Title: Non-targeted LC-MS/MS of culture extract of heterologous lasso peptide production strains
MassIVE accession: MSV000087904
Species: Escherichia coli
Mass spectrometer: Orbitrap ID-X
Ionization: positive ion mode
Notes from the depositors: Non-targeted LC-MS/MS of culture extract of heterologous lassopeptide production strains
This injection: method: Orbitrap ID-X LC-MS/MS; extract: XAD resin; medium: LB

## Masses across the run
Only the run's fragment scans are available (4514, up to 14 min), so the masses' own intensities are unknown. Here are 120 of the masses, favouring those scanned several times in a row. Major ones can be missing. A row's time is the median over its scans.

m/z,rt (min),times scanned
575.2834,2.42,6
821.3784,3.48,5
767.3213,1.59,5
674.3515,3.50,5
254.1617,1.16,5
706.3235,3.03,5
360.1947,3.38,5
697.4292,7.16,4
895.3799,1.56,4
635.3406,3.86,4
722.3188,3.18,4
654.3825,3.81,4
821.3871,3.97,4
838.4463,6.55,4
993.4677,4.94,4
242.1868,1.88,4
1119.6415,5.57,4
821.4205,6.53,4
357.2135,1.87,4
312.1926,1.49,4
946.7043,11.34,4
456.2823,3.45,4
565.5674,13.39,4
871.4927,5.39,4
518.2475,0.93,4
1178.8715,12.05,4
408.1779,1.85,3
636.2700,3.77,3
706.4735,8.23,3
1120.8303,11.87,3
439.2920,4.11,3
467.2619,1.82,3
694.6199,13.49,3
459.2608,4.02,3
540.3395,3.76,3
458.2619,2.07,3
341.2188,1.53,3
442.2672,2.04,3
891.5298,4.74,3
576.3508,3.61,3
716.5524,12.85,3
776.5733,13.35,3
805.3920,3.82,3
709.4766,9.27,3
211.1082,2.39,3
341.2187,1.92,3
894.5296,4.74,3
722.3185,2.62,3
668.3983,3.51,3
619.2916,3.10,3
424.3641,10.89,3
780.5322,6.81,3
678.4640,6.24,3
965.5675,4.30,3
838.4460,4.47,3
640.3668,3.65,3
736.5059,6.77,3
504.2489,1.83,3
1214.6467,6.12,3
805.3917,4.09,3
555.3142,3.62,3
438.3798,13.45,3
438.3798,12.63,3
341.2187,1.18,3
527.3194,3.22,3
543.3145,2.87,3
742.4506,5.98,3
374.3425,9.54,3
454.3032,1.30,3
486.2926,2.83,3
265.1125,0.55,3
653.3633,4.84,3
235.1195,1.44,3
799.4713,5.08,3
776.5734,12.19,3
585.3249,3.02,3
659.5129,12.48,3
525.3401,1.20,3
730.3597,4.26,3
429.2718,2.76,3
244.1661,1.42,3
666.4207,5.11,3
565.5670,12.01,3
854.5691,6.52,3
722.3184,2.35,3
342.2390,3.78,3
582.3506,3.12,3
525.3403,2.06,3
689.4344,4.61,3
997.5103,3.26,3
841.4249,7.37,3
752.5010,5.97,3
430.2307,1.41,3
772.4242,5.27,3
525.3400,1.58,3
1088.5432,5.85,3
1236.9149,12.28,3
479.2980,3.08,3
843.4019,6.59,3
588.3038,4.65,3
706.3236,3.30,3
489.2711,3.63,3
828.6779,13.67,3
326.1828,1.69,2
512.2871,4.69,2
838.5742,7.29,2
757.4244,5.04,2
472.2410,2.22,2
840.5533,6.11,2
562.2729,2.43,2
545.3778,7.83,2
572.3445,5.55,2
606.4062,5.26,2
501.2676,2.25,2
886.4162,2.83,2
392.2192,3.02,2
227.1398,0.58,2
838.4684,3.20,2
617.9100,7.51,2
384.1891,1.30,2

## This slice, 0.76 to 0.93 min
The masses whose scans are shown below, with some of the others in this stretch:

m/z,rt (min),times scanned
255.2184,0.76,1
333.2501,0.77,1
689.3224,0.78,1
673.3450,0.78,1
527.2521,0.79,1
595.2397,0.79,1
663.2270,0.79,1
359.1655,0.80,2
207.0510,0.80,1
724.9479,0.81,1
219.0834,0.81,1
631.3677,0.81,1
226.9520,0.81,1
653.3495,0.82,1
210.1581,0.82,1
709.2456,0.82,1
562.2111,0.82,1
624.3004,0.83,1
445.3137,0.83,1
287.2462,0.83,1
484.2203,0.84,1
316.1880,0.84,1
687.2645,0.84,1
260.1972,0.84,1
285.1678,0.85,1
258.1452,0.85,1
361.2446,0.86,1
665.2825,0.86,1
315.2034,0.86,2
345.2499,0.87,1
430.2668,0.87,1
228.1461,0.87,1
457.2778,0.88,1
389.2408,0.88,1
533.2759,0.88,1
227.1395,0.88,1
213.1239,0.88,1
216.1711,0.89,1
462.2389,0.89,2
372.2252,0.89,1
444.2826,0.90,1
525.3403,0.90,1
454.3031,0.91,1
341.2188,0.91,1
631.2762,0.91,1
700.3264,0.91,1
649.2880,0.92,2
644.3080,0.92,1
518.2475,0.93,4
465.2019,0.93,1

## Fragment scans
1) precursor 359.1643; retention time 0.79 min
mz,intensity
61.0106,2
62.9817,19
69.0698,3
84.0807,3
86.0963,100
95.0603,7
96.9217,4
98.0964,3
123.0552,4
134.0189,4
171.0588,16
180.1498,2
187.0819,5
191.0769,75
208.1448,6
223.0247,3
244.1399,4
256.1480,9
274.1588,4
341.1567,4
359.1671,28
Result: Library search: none. Tentative formulas, best first: C16H27N2O5S+ 0.17. Small ions: 95.0603 C5H7N2+, 86.0963 C5H12N+. Often a marker: 86.0963 (leucine or isoleucine immonium); isomers are possible.

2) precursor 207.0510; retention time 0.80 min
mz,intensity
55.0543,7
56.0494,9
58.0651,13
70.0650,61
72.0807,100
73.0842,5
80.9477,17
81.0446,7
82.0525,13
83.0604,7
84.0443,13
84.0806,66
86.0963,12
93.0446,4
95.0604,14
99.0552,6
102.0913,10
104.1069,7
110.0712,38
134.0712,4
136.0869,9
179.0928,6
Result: Likely formula C4H13N2O4P ([M+Na]+, ion C4H13N2NaO4P+). A better scan would help confirm this. Estimated probability 0.83.
Peak assignments:
- m/z 99.0552 C4H7N2O+
- m/z 84.0443 C4H6NO+
- m/z 83.0604 C4H7N2+
- m/z 81.0446 C4H5N2+
- m/z 72.0807 C4H10N+
- m/z 70.0650 C4H8N+
- m/z 58.0651 C3H8N+
- m/z 56.0494 C3H6N+
- m/z 55.0543 C4H7+

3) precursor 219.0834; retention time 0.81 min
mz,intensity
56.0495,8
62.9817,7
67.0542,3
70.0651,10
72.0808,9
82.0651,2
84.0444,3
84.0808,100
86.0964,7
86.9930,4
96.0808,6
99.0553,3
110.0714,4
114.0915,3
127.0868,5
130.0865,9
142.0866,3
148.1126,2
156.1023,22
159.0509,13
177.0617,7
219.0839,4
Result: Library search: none. Formula: undetermined. Small ions: 96.0808 C6H10N+, 84.0808 C5H10N+, 72.0808 C4H10N+, 70.0651 C4H8N+, 56.0495 C3H6N+. Often a marker: 84.0808 (lysine or pipecolate immonium); isomers are possible.

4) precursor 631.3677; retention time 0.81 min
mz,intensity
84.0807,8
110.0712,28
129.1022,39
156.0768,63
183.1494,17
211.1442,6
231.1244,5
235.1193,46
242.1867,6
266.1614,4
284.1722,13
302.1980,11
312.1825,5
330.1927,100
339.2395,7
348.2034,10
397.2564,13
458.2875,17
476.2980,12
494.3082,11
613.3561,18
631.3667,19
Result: Likely formula C29H46N10O6 ([M+H]+, ion C29H47N10O6+). Estimated probability 0.87.
Peak assignments:
- m/z 631.3667 C29H47N10O6+ precursor
- m/z 613.3561 C29H45N10O5+ loss of H2O
- m/z 494.3082 C23H40N7O5+
- m/z 476.2980 C23H38N7O4+
- m/z 458.2875 C23H36N7O3+
- m/z 348.2034 C17H26N5O3+
- m/z 339.2395 C17H31N4O3+
- m/z 312.1825 C17H22N5O+
- m/z 302.1980 C16H24N5O+
- m/z 284.1722 C12H22N5O3+
- m/z 266.1614 C12H20N5O2+
- m/z 242.1867 C12H24N3O2+
- m/z 235.1193 C11H15N4O2+
- m/z 231.1244 C12H15N4O+
- m/z 211.1442 C11H19N2O2+
- m/z 183.1494 C10H19N2O+
- m/z 156.0768 C6H10N3O2+
- m/z 129.1022 C6H13N2O+
- m/z 110.0712 C5H8N3+
- m/z 84.0807 C5H10N+
Candidates for C29H46N10O6 [M+H]+, with the chance of each:
- 7% CC(C)CC(NC(=O)C1CCCN1C(=O)C(N)Cc1cnc[nH]1)C(=O)NC(CCCCN)C(=O)NC(Cc1cnc[nH]1)C(=O)O (in silico)
- 3% CCC(C)C(NC(=O)C1CCCN1C(=O)C(N)Cc1cnc[nH]1)C(=O)NC(CCCCN)C(=O)NC(Cc1cnc[nH]1)C(=O)O (in silico)
- 90% not listed

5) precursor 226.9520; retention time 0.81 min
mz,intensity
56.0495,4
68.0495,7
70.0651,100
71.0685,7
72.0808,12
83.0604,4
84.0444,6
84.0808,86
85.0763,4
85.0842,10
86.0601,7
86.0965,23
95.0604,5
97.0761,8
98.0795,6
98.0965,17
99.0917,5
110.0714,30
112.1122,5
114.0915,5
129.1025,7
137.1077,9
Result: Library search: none. Formula: undetermined.

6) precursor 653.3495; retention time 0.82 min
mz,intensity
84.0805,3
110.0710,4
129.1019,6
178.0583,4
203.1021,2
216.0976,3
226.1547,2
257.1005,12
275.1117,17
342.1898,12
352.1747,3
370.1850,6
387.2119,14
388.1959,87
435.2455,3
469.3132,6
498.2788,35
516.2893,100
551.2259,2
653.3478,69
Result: Appears at about the same time as scan 4, and the two masses fit one molecule, C29H46N10O6, as [M+H]+ there and [M+Na]+ here. The ion is then C29H46N10NaO6+.
Peak assignments:
- m/z 653.3478 C29H46N10NaO6+ precursor
- m/z 129.1019 C6H13N2O+
- m/z 110.0710 C5H8N3+

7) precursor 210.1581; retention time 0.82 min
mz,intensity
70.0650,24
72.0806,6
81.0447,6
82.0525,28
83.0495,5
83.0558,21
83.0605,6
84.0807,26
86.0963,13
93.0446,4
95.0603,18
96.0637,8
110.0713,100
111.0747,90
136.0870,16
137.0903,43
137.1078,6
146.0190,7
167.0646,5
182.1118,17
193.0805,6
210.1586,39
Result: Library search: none. Formula: undetermined. Small ions: 136.0870 C7H10N3+, 95.0603 C5H7N2+, 86.0963 C5H12N+, 84.0807 C5H10N+, 81.0447 C4H5N2+, 72.0806 C4H10N+, 70.0650 C4H8N+. Often a marker: 84.0807 (lysine or pipecolate immonium), 70.0650 (proline immonium); isomers are possible.

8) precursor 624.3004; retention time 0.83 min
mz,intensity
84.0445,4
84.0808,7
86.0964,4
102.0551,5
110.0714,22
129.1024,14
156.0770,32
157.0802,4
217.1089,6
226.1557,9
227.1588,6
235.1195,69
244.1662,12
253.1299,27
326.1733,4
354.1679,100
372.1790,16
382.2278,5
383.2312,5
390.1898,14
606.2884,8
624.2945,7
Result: Ion formula probably C27H42N7O10+. A better scan would help confirm this. Estimated probability 0.55.
Peak assignments:
- m/z 624.2945 C27H42N7O10+ precursor
- m/z 606.2884 C27H40N7O9+ loss of H2O
- m/z 372.1790 C17H22N7O3+
- m/z 253.1299 C11H17N4O3+
- m/z 244.1662 C11H22N3O3+
- m/z 235.1195 C11H15N4O2+
- m/z 226.1557 C11H20N3O2+
- m/z 217.1089 C11H13N4O+
- m/z 156.0770 C6H10N3O2+
- m/z 129.1024 C6H13N2O+
- m/z 110.0714 C5H8N3+
- m/z 102.0551 C4H8NO2+
- m/z 86.0964 C5H12N+
- m/z 84.0808 C5H10N+
- m/z 84.0445 C4H6NO+

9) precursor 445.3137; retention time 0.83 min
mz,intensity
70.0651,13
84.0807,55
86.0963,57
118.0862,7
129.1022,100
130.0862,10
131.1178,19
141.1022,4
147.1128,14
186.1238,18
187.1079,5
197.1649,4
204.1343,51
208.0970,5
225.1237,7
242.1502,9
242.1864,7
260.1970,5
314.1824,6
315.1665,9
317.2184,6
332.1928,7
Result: Likely formula C20H40N6O5 ([M+H]+, ion C20H41N6O5+). Estimated probability 0.92. Likely class: Polypeptides.
Peak assignments:
- m/z 332.1928 C13H26N5O5+
- m/z 317.2184 C14H29N4O4+
- m/z 315.1665 C13H23N4O5+
- m/z 314.1824 C13H24N5O4+
- m/z 260.1970 C12H26N3O3+
- m/z 242.1864 C12H24N3O2+
- m/z 242.1502 C11H20N3O3+
- m/z 225.1237 C11H17N2O3+
- m/z 208.0970 C11H14NO3+
- m/z 204.1343 C8H18N3O3+
- m/z 197.1649 C11H21N2O+
- m/z 187.1079 C8H15N2O3+
- m/z 186.1238 C8H16N3O2+
- m/z 147.1128 C6H15N2O2+
- m/z 141.1022 C7H13N2O+
- m/z 131.1178 C6H15N2O+
- m/z 130.0862 C6H12NO2+
- m/z 129.1022 C6H13N2O+
- m/z 118.0862 C5H12NO2+
- m/z 86.0963 C5H12N+
- m/z 84.0807 C5H10N+
- m/z 70.0651 C4H8N+
Candidates for C20H40N6O5 [M+H]+, with the chance of each:
- 6% CC(C)CC(NC(=O)CNC(=O)C(N)CCCCN)C(=O)NC(CCCCN)C(=O)O (in silico)
- 5% CC(C)CC(NC(=O)C(CCCCN)NC(=O)CN)C(=O)NC(CCCCN)C(=O)O (in silico)
- 89% not listed

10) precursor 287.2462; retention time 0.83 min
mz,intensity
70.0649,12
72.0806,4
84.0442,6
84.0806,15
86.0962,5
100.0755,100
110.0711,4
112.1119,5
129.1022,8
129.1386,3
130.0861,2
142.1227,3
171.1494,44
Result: Likely N1,N12-Diacetylspermine, CC(=O)NCCCNCCCCNCCCNC(C)=O (C14H30N4O2, [M+H]+). Estimated probability 0.71.
Peak assignments:
- m/z 171.1494 C9H19N2O+
- m/z 129.1022 C6H13N2O+
- m/z 112.1119 C7H14N+
- m/z 100.0755 C5H10NO+
- m/z 86.0962 C5H12N+
- m/z 84.0806 C5H10N+
- m/z 84.0442 C4H6NO+
- m/z 72.0806 C4H10N+
- m/z 70.0649 C4H8N+
Candidates for C14H30N4O2 [M+H]+, with the chance of each:
- 71% N1,N12-Diacetylspermine, CC(=O)NCCCNCCCCNCCCNC(C)=O
- 29% not listed

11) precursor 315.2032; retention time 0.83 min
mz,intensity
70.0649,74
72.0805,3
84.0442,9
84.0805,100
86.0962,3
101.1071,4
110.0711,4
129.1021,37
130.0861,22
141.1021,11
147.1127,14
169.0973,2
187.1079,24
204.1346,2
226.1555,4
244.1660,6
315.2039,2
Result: [M+H]+ of alanylprolyllysine (C14H26N4O4); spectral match. NC(C)C(=O)N1CCCC1C(=O)NC(CCCCN)C(=O)O.
Peak assignments:
- m/z 315.2039 C14H27N4O4+ precursor
- m/z 244.1660 C11H22N3O3+ loss of C3H5NO
- m/z 226.1555 C11H20N3O2+ loss of C3H7NO2
- m/z 187.1079 C8H15N2O3+
- m/z 169.0973 C8H13N2O2+
- m/z 147.1127 C6H15N2O2+
- m/z 141.1021 C7H13N2O+
- m/z 130.0861 C6H12NO2+
- m/z 129.1021 C6H13N2O+
- m/z 101.1071 C5H13N2+
- m/z 84.0805 C5H10N+
- m/z 70.0649 C4H8N+ pyrrolinium (proline/pyrrolidine immonium)

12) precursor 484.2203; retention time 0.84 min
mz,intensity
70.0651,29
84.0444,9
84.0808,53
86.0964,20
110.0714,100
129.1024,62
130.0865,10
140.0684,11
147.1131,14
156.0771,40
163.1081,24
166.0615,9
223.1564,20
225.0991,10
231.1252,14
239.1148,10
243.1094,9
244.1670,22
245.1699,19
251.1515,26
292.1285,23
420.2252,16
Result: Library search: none. Tentative formulas, best first: C24H30N5O6+ 0.14. Small ions: 163.1081 C6H15N2O3+, 147.1131 C6H15N2O2+, 130.0865 C6H12NO2+, 129.1024 C6H13N2O+, 110.0714 C5H8N3+, 86.0964 C5H12N+, 84.0808 C5H10N+, 84.0444 C4H6NO+, 70.0651 C4H8N+. Often a marker: 110.0714 (histidine immonium), 86.0964 (leucine or isoleucine immonium), 84.0808 (lysine or pipecolate immonium); isomers are possible.

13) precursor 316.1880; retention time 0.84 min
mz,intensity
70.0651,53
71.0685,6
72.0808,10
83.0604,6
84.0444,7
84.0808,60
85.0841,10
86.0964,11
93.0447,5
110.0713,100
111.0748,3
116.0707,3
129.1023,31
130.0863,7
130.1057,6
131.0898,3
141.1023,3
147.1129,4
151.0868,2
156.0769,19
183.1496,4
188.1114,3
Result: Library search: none. Formula: undetermined. Small ions: 156.0769 C6H10N3O2+, 130.0863 C6H12NO2+, 129.1023 C6H13N2O+, 110.0713 C5H8N3+, 93.0447 C5H5N2+, 86.0964 C5H12N+, 84.0808 C5H10N+, 84.0444 C4H6NO+, 83.0604 C4H7N2+, 72.0808 C4H10N+, 70.0651 C4H8N+. Often a marker: 110.0713 (histidine immonium), 84.0808 (lysine or pipecolate immonium), 70.0651 (proline immonium); isomers are possible.

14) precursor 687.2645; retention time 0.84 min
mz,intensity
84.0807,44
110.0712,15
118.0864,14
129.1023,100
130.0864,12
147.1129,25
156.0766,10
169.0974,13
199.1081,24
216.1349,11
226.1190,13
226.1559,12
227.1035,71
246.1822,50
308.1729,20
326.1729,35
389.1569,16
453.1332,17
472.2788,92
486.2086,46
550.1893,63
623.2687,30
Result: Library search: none. Formula: undetermined. Small ions: 169.0974 C8H13N2O2+, 156.0766 C6H10N3O2+, 147.1129 C6H15N2O2+, 130.0864 C6H12NO2+, 129.1023 C6H13N2O+, 118.0864 C5H12NO2+, 110.0712 C5H8N3+, 84.0807 C5H10N+. Often a marker: 84.0807 (lysine or pipecolate immonium); isomers are possible.

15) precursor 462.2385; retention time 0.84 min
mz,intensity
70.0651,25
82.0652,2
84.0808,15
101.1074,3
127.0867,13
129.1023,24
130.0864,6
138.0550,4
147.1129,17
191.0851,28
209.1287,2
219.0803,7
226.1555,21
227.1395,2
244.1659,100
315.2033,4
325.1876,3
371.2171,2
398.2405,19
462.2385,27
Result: Likely formula C19H35N5O6S ([M+H]+, ion C19H36N5O6S+). Estimated probability 0.98. Likely class: Polypeptides.
Peak assignments:
- m/z 462.2385 C19H36N5O6S+ precursor
- m/z 398.2405 C18H32N5O5+ loss of CH4OS
- m/z 244.1659 C11H22N3O3+
- m/z 226.1555 C11H20N3O2+
- m/z 147.1129 C6H15N2O2+
- m/z 130.0864 C6H12NO2+
- m/z 129.1023 C6H13N2O+
- m/z 127.0867 C6H11N2O+
- m/z 84.0808 C5H10N+
- m/z 70.0651 C4H8N+
Candidates for C19H35N5O6S [M+H]+, with the chance of each:
- 11% CC(NC(=O)C(N)CCS(C)=O)C(=O)N1CCCC1C(=O)NC(CCCCN)C(=O)O (in silico)
- 89% not listed

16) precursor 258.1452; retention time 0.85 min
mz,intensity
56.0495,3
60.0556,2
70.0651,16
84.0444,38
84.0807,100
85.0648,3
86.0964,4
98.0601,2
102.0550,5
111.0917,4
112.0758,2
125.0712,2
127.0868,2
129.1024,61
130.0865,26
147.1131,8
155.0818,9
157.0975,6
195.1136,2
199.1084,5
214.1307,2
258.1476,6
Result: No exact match. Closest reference: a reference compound, NC(CCCCNC(=O)CCC(N)C(=O)O)C(=O)O ([M+H]+ 276.1554), shifted by -18.0106 (-H2O). Ion formula C11H20N3O4+. The link is tentative.
Peak assignments:
- m/z 258.1476 C11H20N3O4+ precursor
- m/z 195.1136 C10H15N2O2+ loss of CH5NO2
- m/z 147.1131 C6H15N2O2+
- m/z 130.0865 C6H12NO2+
- m/z 129.1024 C6H13N2O+
- m/z 112.0758 C6H10NO+
- m/z 111.0917 C6H11N2+
- m/z 102.0550 C4H8NO2+
- m/z 84.0807 C5H10N+
- m/z 84.0444 C4H6NO+
- m/z 70.0651 C4H8N+
- m/z 56.0495 C3H6N+

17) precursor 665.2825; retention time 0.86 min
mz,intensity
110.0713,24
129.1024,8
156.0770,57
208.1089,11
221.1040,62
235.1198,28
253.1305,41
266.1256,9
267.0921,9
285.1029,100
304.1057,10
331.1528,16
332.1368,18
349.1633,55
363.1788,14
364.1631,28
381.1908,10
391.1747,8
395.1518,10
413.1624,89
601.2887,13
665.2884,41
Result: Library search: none. Formula: undetermined. Small ions: 156.0770 C6H10N3O2+, 129.1024 C6H13N2O+, 110.0713 C5H8N3+. Often a marker: 110.0713 (histidine immonium); isomers are possible.

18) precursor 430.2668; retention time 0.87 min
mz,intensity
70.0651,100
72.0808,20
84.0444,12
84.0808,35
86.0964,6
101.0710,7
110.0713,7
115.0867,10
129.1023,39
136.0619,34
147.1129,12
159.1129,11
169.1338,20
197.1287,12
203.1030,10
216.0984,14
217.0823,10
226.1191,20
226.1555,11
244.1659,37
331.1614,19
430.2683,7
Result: Likely formula C19H35N5O6 ([M+H]+, ion C19H36N5O6+). Estimated probability 0.87.
Peak assignments:
- m/z 430.2683 C19H36N5O6+ precursor
- m/z 331.1614 C13H23N4O6+ loss of C6H13N
- m/z 244.1659 C11H22N3O3+
- m/z 226.1555 C11H20N3O2+
- m/z 226.1191 C10H16N3O3+
- m/z 217.0823 C8H13N2O5+
- m/z 216.0984 C8H14N3O4+
- m/z 203.1030 C8H15N2O4+
- m/z 197.1287 C10H17N2O2+
- m/z 169.1338 C9H17N2O+
- m/z 159.1129 C7H15N2O2+
- m/z 147.1129 C6H15N2O2+
- m/z 136.0619 C5H6N5+
- m/z 129.1023 C6H13N2O+
- m/z 115.0867 C5H11N2O+
- m/z 110.0713 C5H8N3+
- m/z 101.0710 C4H9N2O+
- m/z 86.0964 C5H12N+
- m/z 84.0808 C5H10N+
- m/z 84.0444 C4H6NO+
- m/z 72.0808 C4H10N+
- m/z 70.0651 C4H8N+

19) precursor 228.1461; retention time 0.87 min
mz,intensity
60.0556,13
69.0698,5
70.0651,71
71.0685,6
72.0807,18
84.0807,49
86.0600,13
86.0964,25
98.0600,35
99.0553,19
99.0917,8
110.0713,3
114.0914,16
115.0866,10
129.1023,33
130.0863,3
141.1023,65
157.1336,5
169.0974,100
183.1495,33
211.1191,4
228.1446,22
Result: Ion formula C9H18N5O2+; adduct and structure open. Estimated probability 0.99. Likely class: Carboxylic acids and derivatives.
Peak assignments:
- m/z 228.1446 C9H18N5O2+ precursor
- m/z 169.0974 C8H13N2O2+ loss of CH5N3
- m/z 157.1336 C8H17N2O+ loss of CHN3O
- m/z 141.1023 C7H13N2O+ loss of C2H5N3O
- m/z 129.1023 C6H13N2O+ loss of C3H5N3O
- m/z 115.0866 C5H11N2O+
- m/z 114.0914 C6H12NO+
- m/z 99.0917 C5H11N2+
- m/z 99.0553 C4H7N2O+
- m/z 98.0600 C5H8NO+
- m/z 86.0964 C5H12N+
- m/z 86.0600 C4H8NO+
- m/z 84.0807 C5H10N+
- m/z 72.0807 C4H10N+
- m/z 70.0651 C4H8N+
- m/z 69.0698 C5H9+

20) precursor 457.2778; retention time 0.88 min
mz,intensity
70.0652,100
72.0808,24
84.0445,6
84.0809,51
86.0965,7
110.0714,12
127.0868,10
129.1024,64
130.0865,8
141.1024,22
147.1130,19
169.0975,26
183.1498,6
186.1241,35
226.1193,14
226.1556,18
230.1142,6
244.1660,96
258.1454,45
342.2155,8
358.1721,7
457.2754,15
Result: Likely formula C20H36N6O6 ([M+H]+, ion C20H37N6O6+). Estimated probability 1.00.
Peak assignments:
- m/z 457.2754 C20H37N6O6+ precursor
- m/z 358.1721 C14H24N5O6+ loss of C6H13N
- m/z 258.1454 C11H20N3O4+
- m/z 244.1660 C11H22N3O3+
- m/z 230.1142 C9H16N3O4+
- m/z 226.1556 C11H20N3O2+
- m/z 226.1193 C10H16N3O3+
- m/z 186.1241 C8H16N3O2+
- m/z 183.1498 C10H19N2O+
- m/z 169.0975 C8H13N2O2+
- m/z 147.1130 C6H15N2O2+
- m/z 141.1024 C7H13N2O+
- m/z 130.0865 C6H12NO2+
- m/z 129.1024 C6H13N2O+
- m/z 127.0868 C6H11N2O+
- m/z 110.0714 C5H8N3+
- m/z 86.0965 C5H12N+
- m/z 84.0809 C5H10N+
- m/z 84.0445 C4H6NO+
- m/z 72.0808 C4H10N+
- m/z 70.0652 C4H8N+

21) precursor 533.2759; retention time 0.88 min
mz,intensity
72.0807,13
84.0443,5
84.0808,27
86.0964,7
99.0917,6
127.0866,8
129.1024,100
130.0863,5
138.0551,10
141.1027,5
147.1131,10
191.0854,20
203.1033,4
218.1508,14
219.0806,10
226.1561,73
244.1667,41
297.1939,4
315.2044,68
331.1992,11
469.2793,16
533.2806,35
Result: Likely formula C22H40N6O7S ([M+H]+, ion C22H41N6O7S+). Estimated probability 0.95. Likely class: Polypeptides.
Peak assignments:
- m/z 533.2806 C22H41N6O7S+ precursor
- m/z 244.1667 C11H22N3O3+
- m/z 226.1561 C11H20N3O2+
- m/z 218.1508 C9H20N3O3+
- m/z 147.1131 C6H15N2O2+
- m/z 141.1027 C7H13N2O+
- m/z 138.0551 C7H8NO2+
- m/z 130.0863 C6H12NO2+
- m/z 129.1024 C6H13N2O+
- m/z 127.0866 C6H11N2O+
- m/z 99.0917 C5H11N2+
- m/z 86.0964 C5H12N+
- m/z 84.0808 C5H10N+
- m/z 84.0443 C4H6NO+
- m/z 72.0807 C4H10N+

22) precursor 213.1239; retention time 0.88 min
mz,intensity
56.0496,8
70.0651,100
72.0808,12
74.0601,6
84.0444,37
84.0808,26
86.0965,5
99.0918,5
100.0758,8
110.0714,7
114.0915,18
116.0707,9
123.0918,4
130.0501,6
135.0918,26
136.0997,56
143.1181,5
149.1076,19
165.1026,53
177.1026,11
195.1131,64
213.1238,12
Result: Ion formula probably C10H17N2O3+. Estimated probability 0.86.
Peak assignments:
- m/z 213.1238 C10H17N2O3+ precursor
- m/z 195.1131 C10H15N2O2+ loss of H2O
- m/z 177.1026 C10H13N2O+ loss of 2 H2O
- m/z 165.1026 C9H13N2O+ loss of CH4O2
- m/z 149.1076 C9H13N2+ loss of CH2O2 + H2O
- m/z 143.1181 C7H15N2O+ loss of C3H2O2
- m/z 136.0997 C8H12N2+•
- m/z 135.0918 C8H11N2+ loss of C2H6O3
- m/z 130.0501 C5H8NO3+ loss of C5H9N
- m/z 116.0707 C5H10NO2+ loss of C5H7NO
- m/z 114.0915 C6H12NO+ loss of C4H5NO2
- m/z 100.0758 C5H10NO+
- m/z 99.0918 C5H11N2+
- m/z 86.0965 C5H12N+
- m/z 84.0808 C5H10N+
- m/z 84.0444 C4H6NO+
- m/z 74.0601 C3H8NO+
- m/z 72.0808 C4H10N+
- m/z 70.0651 C4H8N+
- m/z 56.0496 C3H6N+

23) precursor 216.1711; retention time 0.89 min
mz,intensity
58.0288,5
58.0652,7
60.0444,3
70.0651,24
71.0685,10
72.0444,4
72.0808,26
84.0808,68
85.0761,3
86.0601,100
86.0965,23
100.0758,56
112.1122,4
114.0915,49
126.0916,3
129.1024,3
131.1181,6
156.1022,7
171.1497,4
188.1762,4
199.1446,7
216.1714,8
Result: Ion formula C10H22N3O2+; adduct and structure open. Estimated probability 0.99. Likely class: Carboxylic acids and derivatives.
Peak assignments:
- m/z 216.1714 C10H22N3O2+ precursor
- m/z 199.1446 C10H19N2O2+ loss of NH3
- m/z 188.1762 C9H22N3O+ loss of CO
- m/z 156.1022 C8H14NO2+ loss of C2H8N2
- m/z 131.1181 C6H15N2O+ loss of C4H7NO
- m/z 114.0915 C6H12NO+
- m/z 100.0758 C5H10NO+
- m/z 86.0965 C5H12N+
- m/z 86.0601 C4H8NO+
- m/z 84.0808 C5H10N+
- m/z 72.0808 C4H10N+
- m/z 72.0444 C3H6NO+
- m/z 70.0651 C4H8N+
- m/z 58.0652 C3H8N+
- m/z 58.0288 C2H4NO+

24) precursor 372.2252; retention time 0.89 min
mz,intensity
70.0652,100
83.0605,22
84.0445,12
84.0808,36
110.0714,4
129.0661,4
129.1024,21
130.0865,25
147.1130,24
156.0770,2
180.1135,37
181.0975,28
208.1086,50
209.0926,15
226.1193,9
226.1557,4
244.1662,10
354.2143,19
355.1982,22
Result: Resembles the [M+H]+ spectrum of glutaminylleucyllysine (CC(C)CC(NC(=O)C(N)CCC(N)=O)C(=O)NC(CCCCN)C(=O)O, m/z 388.2554); the precursor differs by -CH4. Likely C16H29N5O5, observed as [M+H]+. The formula is firmer than the structure.
Peak assignments:
- m/z 355.1982 C16H27N4O5+ loss of NH3
- m/z 354.2143 C16H28N5O4+ loss of H2O
- m/z 244.1662 C11H22N3O3+
- m/z 226.1193 C10H16N3O3+
- m/z 209.0926 C10H13N2O3+
- m/z 208.1086 C10H14N3O2+
- m/z 181.0975 C9H13N2O2+
- m/z 180.1135 C9H14N3O+
- m/z 147.1130 C6H15N2O2+
- m/z 130.0865 C6H12NO2+
- m/z 129.1024 C6H13N2O+
- m/z 129.0661 C5H9N2O2+
- m/z 110.0714 C5H8N3+
- m/z 84.0808 C5H10N+
- m/z 84.0445 C4H6NO+
- m/z 83.0605 C4H7N2+
- m/z 70.0652 C4H8N+

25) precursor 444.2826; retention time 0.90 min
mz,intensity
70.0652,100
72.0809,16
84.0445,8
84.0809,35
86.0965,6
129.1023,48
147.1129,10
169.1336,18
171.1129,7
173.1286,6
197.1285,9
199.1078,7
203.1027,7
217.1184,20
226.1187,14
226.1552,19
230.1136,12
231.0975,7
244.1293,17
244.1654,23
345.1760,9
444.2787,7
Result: Likely formula C20H37N5O6 ([M+H]+, ion C20H38N5O6+). Estimated probability 0.99.
Peak assignments:
- m/z 444.2787 C20H38N5O6+ precursor
- m/z 345.1760 C14H25N4O6+ loss of C6H13N
- m/z 244.1654 C11H22N3O3+
- m/z 244.1293 C10H18N3O4+
- m/z 231.0975 C9H15N2O5+
- m/z 230.1136 C9H16N3O4+
- m/z 226.1552 C11H20N3O2+
- m/z 226.1187 C10H16N3O3+
- m/z 217.1184 C9H17N2O4+
- m/z 203.1027 C8H15N2O4+
- m/z 199.1078 C9H15N2O3+
- m/z 197.1285 C10H17N2O2+
- m/z 173.1286 C8H17N2O2+
- m/z 171.1129 C8H15N2O2+
- m/z 169.1336 C9H17N2O+
- m/z 147.1129 C6H15N2O2+
- m/z 129.1023 C6H13N2O+
- m/z 86.0965 C5H12N+
- m/z 84.0809 C5H10N+
- m/z 84.0445 C4H6NO+
- m/z 72.0809 C4H10N+
- m/z 70.0652 C4H8N+

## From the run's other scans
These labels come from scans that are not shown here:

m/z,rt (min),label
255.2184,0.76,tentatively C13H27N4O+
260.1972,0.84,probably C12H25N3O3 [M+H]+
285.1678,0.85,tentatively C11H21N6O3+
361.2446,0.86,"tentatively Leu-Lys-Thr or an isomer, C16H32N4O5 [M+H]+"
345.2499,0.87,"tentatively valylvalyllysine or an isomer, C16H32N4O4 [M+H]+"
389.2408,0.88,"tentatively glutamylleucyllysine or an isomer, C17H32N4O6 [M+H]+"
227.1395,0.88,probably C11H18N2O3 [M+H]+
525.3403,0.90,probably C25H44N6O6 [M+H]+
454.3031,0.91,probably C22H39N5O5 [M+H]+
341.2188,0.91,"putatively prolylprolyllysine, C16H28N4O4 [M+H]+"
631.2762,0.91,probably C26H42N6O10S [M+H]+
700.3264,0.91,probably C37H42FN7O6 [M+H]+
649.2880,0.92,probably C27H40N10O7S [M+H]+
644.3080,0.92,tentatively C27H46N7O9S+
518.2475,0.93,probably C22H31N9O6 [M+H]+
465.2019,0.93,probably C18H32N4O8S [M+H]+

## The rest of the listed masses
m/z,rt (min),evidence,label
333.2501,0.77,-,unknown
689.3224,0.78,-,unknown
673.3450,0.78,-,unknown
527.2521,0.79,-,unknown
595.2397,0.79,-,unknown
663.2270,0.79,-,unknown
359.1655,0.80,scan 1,unknown
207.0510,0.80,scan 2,probably C4H13N2O4P [M+Na]+
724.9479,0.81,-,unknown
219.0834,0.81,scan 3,unknown
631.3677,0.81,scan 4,probably C29H46N10O6 [M+H]+
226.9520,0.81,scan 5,unknown
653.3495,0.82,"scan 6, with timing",probably [M+Na]+ of the molecule that gives 631.3677 (C29H46N10O6)
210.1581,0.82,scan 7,unknown
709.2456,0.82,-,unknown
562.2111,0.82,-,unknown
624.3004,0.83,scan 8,tentatively C27H42N7O10+
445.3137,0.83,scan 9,probably C20H40N6O5 [M+H]+
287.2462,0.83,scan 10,"likely N1,N12-Diacetylspermine, C14H30N4O2 [M+H]+"
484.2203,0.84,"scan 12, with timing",probably [M+Na]+ of the molecule that gives 462.2389 (C19H35N5O6S)
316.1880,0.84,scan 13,unknown
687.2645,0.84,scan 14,unknown
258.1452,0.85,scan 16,C11H20N3O4+
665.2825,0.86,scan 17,unknown
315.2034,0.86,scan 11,"putatively alanylprolyllysine, C14H26N4O4 [M+H]+"
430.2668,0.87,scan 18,probably C19H35N5O6 [M+H]+
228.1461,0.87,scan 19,C9H18N5O2+
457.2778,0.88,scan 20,probably C20H36N6O6 [M+H]+
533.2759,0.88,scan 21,probably C22H40N6O7S [M+H]+
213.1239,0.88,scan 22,tentatively C10H17N2O3+
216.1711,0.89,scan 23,C10H22N3O2+
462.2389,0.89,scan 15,probably C19H35N5O6S [M+H]+
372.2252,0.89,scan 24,probably C16H29N5O5 [M+H]+
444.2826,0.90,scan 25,probably C20H37N5O6 [M+H]+

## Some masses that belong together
- At 0.81 min, 2 masses probably come from one molecule, C29H46N10O6: 631.3677 [M+H]+ and 653.3495 [M+Na]+.
- At 0.89 min, 2 masses probably come from one molecule, C19H35N5O6S: 462.2389 [M+H]+ and 484.2203 [M+Na]+.